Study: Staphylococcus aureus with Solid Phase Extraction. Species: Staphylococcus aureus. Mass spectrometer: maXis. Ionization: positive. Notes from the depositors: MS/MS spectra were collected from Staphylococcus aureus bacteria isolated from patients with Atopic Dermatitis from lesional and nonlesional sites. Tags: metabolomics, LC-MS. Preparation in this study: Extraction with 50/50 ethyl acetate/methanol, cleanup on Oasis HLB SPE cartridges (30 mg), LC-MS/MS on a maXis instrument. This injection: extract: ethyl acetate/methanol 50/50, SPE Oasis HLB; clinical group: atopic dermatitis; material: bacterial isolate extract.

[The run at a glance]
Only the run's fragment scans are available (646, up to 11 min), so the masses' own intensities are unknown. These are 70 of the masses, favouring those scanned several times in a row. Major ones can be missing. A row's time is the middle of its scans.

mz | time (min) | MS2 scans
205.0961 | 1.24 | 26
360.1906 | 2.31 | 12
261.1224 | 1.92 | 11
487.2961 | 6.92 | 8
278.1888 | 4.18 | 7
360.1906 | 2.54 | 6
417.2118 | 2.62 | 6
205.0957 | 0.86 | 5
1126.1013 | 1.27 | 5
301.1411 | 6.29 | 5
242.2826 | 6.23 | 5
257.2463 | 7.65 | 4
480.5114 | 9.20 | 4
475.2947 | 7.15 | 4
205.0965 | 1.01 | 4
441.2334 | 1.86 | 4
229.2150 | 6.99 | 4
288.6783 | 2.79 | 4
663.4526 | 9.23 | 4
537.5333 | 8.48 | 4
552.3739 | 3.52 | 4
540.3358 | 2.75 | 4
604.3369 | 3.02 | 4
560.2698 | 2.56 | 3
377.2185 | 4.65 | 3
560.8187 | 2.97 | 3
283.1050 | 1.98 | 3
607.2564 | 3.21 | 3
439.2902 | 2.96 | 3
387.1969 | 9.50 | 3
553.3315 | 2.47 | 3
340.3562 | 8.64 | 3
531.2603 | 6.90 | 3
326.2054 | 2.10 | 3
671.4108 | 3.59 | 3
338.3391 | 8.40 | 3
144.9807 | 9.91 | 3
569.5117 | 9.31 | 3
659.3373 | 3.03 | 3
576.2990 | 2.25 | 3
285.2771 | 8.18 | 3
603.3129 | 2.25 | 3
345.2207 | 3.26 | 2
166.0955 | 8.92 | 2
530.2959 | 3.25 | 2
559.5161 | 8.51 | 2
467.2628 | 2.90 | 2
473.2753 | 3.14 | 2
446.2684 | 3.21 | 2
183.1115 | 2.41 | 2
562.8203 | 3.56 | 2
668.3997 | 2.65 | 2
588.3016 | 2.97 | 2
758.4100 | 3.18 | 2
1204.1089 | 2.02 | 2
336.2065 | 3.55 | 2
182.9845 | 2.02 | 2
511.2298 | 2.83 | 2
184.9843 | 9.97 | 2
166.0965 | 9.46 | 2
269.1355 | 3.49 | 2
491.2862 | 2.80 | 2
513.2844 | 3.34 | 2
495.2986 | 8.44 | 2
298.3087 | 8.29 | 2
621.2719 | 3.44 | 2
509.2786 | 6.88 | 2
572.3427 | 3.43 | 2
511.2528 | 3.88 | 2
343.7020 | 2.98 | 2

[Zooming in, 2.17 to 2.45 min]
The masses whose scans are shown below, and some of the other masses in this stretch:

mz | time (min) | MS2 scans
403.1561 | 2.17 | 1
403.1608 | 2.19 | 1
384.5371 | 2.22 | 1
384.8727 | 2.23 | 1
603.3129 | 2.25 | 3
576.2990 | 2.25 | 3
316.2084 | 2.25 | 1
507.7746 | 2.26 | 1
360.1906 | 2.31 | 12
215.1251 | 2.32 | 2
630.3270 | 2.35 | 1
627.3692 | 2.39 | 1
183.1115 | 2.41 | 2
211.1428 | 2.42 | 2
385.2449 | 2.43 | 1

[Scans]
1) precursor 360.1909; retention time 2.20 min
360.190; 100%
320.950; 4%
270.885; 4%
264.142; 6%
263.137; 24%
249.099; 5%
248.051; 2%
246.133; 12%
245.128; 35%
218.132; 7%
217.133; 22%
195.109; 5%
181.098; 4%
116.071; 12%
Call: [M+H]+ of C19H25N3O4; a weak lead is Pro-Phe-Pro, O=C(NC(Cc1ccccc1)C(=O)N1CCCC1C(=O)O)C1CCCN1 or something close to it. Likely class: Polypeptides.
Annotated peaks: m/z 116.071 C5H10NO2+; m/z 181.098 C9H13N2O2+ (C10H13NO2 lost); m/z 217.133 C13H17N2O+ (C6H9NO3 lost); m/z 245.128 C14H17N2O2+ (C5H9NO2 lost); m/z 263.137 C14H19N2O3+ (C5H7NO lost); m/z 360.190 C19H26N3O4+ precursor

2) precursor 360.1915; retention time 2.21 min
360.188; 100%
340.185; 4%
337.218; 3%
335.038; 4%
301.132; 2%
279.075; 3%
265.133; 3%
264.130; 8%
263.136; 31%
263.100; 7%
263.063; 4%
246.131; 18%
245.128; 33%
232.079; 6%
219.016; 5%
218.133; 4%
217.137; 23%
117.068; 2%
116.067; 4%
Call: Ion formula probably C19H26N3O4+. This scan alone may not settle the call.

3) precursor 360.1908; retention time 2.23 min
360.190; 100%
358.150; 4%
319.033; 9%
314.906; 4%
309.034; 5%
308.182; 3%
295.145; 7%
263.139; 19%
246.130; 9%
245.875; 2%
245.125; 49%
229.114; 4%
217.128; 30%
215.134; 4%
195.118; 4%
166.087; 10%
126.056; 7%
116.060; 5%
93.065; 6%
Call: [M+H]+ of C19H25N3O4; a weak lead is Pro-Phe-Pro, O=C(NC(Cc1ccccc1)C(=O)N1CCCC1C(=O)O)C1CCCN1 or something close to it. This scan alone may not settle the call.
Annotated peaks: m/z 93.065 C2H9N2O2+; m/z 126.056 C6H8NO2+; m/z 166.087 C9H12NO2+ (C10H14N2O2 lost); m/z 195.118 C15H15+ (C4H11N3O4 lost); m/z 245.125 C14H17N2O2+ (C5H9NO2 lost); m/z 263.139 C14H19N2O3+ (C5H7NO lost); m/z 295.145 C18H19N2O2+; m/z 360.190 C19H26N3O4+ precursor

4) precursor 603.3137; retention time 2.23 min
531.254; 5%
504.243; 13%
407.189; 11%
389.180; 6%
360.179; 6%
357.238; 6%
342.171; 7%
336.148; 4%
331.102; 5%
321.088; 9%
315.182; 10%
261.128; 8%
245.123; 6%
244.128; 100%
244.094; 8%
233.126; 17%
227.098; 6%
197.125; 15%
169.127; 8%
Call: [M+H]+ of C29H42N6O8; a weak lead is CC(C)C(N)C(=O)N1CCCC1C(=O)NC(Cc1ccc(O)cc1)C(=O)N1CCCC1C(=O)NC(CCC(N)=O)C(=O)O or something close to it. This scan alone may not settle the call.
Annotated peaks: m/z 197.125 C5H17N4O4+; m/z 227.098 C5H15N4O6+; m/z 233.126 C13H17N2O2+; m/z 244.128 C10H18N3O4+; m/z 245.123 C9H17N4O4+; m/z 331.102 C15H15N4O5+; m/z 342.171 C20H24NO4+; m/z 504.243 C24H34N5O7+ (C5H9NO lost); m/z 531.254 C25H35N6O7+ (C4H8O lost)

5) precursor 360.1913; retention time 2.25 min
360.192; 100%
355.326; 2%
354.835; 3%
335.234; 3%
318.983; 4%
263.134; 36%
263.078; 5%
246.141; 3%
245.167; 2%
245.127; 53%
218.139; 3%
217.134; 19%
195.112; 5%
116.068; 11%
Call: [M+H]+ of C19H25N3O4; a weak lead is Pro-Phe-Pro, O=C(NC(Cc1ccccc1)C(=O)N1CCCC1C(=O)O)C1CCCN1 or something close to it.
Annotated peaks: m/z 116.068 C5H10NO2+; m/z 195.112 C10H15N2O2+ (C9H11NO2 lost); m/z 217.134 C13H17N2O+ (C6H9NO3 lost); m/z 245.127 C14H17N2O2+ (C5H9NO2 lost); m/z 360.192 C19H26N3O4+ precursor

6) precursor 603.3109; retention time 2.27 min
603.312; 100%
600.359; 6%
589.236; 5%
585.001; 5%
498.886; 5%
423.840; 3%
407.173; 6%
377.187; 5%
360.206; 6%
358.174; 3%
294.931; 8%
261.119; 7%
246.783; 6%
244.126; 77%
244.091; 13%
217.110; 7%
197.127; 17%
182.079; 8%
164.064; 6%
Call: [M+H]+ of C29H42N6O8; a weak lead is CC(C)C(N)C(=O)N1CCCC1C(=O)NC(Cc1ccc(O)cc1)C(=O)N1CCCC1C(=O)NC(CCC(N)=O)C(=O)O or something close to it. Likely class: Polypeptides. This scan alone may not settle the call.
Annotated peaks: m/z 197.127 C10H17N2O2+; m/z 244.091 C9H14N3O5+; m/z 261.119 C9H17N4O5+; m/z 603.312 C29H43N6O8+ precursor

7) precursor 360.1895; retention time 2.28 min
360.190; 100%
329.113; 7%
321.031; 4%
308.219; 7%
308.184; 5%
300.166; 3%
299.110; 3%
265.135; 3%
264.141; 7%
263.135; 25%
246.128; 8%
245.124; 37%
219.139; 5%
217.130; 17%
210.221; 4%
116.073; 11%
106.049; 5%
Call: Ion formula probably C19H26N3O4+. This scan alone may not settle the call.

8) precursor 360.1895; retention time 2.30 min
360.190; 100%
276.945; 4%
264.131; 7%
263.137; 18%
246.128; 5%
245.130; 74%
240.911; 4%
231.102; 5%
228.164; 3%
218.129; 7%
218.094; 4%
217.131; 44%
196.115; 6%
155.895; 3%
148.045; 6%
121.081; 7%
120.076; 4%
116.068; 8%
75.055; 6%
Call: [M+H]+ of C19H25N3O4; a weak lead is Pro-Phe-Pro, O=C(NC(Cc1ccccc1)C(=O)N1CCCC1C(=O)O)C1CCCN1 or something close to it. Likely class: Polypeptides.
Annotated peaks: m/z 75.055 C2H7N2O+; m/z 116.068 C5H10NO2+; m/z 120.076 C3H10N3O2+; m/z 217.131 C13H17N2O+ (C6H9NO3 lost); m/z 218.129 C12H16N3O+ (C7H10O3 lost); m/z 231.102 C14H15O3+ (C5H11N3O lost); m/z 245.130 C14H17N2O2+ (C5H9NO2 lost); m/z 246.128 C18H16N+; m/z 263.137 C14H19N2O3+ (C5H7NO lost); m/z 264.131 C13H18N3O3+ (C6H8O lost); m/z 360.190 C19H26N3O4+ precursor

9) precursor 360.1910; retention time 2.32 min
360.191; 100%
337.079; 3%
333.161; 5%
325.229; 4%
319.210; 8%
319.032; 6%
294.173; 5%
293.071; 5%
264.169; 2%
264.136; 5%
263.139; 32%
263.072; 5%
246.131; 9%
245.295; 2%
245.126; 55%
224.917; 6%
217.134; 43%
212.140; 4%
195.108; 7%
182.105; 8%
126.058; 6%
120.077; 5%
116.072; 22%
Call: [M+H]+ of C19H25N3O4; a weak lead is Pro-Phe-Pro, O=C(NC(Cc1ccccc1)C(=O)N1CCCC1C(=O)O)C1CCCN1 or something close to it.
Annotated peaks: m/z 116.072 C5H10NO2+; m/z 120.077 C3H10N3O2+; m/z 217.134 C13H17N2O+ (C6H9NO3 lost); m/z 245.126 C14H17N2O2+ (C5H9NO2 lost); m/z 263.139 C14H19N2O3+ (C5H7NO lost); m/z 264.169 C14H22N3O2+ (C5H4O2 lost); m/z 360.191 C19H26N3O4+ precursor

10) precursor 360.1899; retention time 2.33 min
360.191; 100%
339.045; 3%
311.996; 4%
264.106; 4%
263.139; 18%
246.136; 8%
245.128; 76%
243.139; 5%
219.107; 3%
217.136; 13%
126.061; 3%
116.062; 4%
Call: [M+H]+ of C19H25N3O4; a weak lead is Pro-Phe-Pro, O=C(NC(Cc1ccccc1)C(=O)N1CCCC1C(=O)O)C1CCCN1 or something close to it. Likely class: Polypeptides.
Annotated peaks: m/z 243.139 C16H19O2+ (C3H7N3O2 lost); m/z 245.128 C14H17N2O2+ (C5H9NO2 lost); m/z 263.139 C14H19N2O3+ (C5H7NO lost); m/z 360.191 C19H26N3O4+ precursor

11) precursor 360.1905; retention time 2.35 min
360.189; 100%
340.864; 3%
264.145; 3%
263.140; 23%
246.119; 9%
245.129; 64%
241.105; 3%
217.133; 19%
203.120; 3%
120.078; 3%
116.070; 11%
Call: [M+H]+ of C19H25N3O4; a weak lead is Pro-Phe-Pro, O=C(NC(Cc1ccccc1)C(=O)N1CCCC1C(=O)O)C1CCCN1 or something close to it. Likely class: Polypeptides.
Annotated peaks: m/z 116.070 C5H10NO2+; m/z 217.133 C13H17N2O+ (C6H9NO3 lost); m/z 245.129 C14H17N2O2+ (C5H9NO2 lost); m/z 360.189 C19H26N3O4+ precursor

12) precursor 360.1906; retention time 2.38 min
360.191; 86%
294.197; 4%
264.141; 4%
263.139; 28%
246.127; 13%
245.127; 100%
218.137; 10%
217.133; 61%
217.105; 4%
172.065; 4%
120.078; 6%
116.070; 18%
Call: [M+H]+ of C19H25N3O4; a weak lead is Pro-Phe-Pro, O=C(NC(Cc1ccccc1)C(=O)N1CCCC1C(=O)O)C1CCCN1 or something close to it. Likely class: Polypeptides.
Annotated peaks: m/z 116.070 C5H10NO2+; m/z 217.133 C13H17N2O+ (C6H9NO3 lost); m/z 245.127 C14H17N2O2+ (C5H9NO2 lost); m/z 246.127 C18H16N+; m/z 263.139 C14H19N2O3+ (C5H7NO lost); m/z 360.191 C19H26N3O4+ precursor

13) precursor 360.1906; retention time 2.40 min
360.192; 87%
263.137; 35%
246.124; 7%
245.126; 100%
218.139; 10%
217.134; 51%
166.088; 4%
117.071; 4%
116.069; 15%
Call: [M+H]+ of C19H25N3O4; a weak lead is Pro-Phe-Pro, O=C(NC(Cc1ccccc1)C(=O)N1CCCC1C(=O)O)C1CCCN1 or something close to it.
Annotated peaks: m/z 116.069 C5H10NO2+; m/z 217.134 C13H17N2O+ (C6H9NO3 lost); m/z 245.126 C14H17N2O2+ (C5H9NO2 lost); m/z 263.137 C14H19N2O3+ (C5H7NO lost); m/z 360.192 C19H26N3O4+ precursor

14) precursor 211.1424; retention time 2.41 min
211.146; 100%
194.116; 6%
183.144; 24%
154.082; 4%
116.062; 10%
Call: The ion is C11H19N2O2+. This scan alone may not settle the call.

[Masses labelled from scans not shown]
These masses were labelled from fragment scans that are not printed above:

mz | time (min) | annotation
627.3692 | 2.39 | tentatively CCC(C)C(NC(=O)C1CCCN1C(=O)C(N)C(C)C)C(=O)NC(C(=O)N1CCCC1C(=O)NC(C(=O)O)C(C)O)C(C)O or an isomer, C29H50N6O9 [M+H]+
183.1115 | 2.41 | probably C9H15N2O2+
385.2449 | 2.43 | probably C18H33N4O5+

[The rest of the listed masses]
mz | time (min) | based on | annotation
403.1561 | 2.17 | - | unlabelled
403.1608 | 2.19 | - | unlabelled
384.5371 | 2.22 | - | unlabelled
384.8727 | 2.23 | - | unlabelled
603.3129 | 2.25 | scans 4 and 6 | tentatively CC(C)C(N)C(=O)N1CCCC1C(=O)NC(Cc1ccc(O)cc1)C(=O)N1CCCC1C(=O)NC(CCC(N)=O)C(=O)O or an isomer, C29H42N6O8 [M+H]+
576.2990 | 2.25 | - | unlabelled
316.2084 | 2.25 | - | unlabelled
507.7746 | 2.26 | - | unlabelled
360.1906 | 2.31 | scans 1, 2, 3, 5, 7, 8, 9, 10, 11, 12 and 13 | tentatively Pro-Phe-Pro or an isomer, C19H25N3O4 [M+H]+
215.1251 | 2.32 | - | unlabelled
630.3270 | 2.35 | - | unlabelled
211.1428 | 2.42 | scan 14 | probably C11H19N2O2+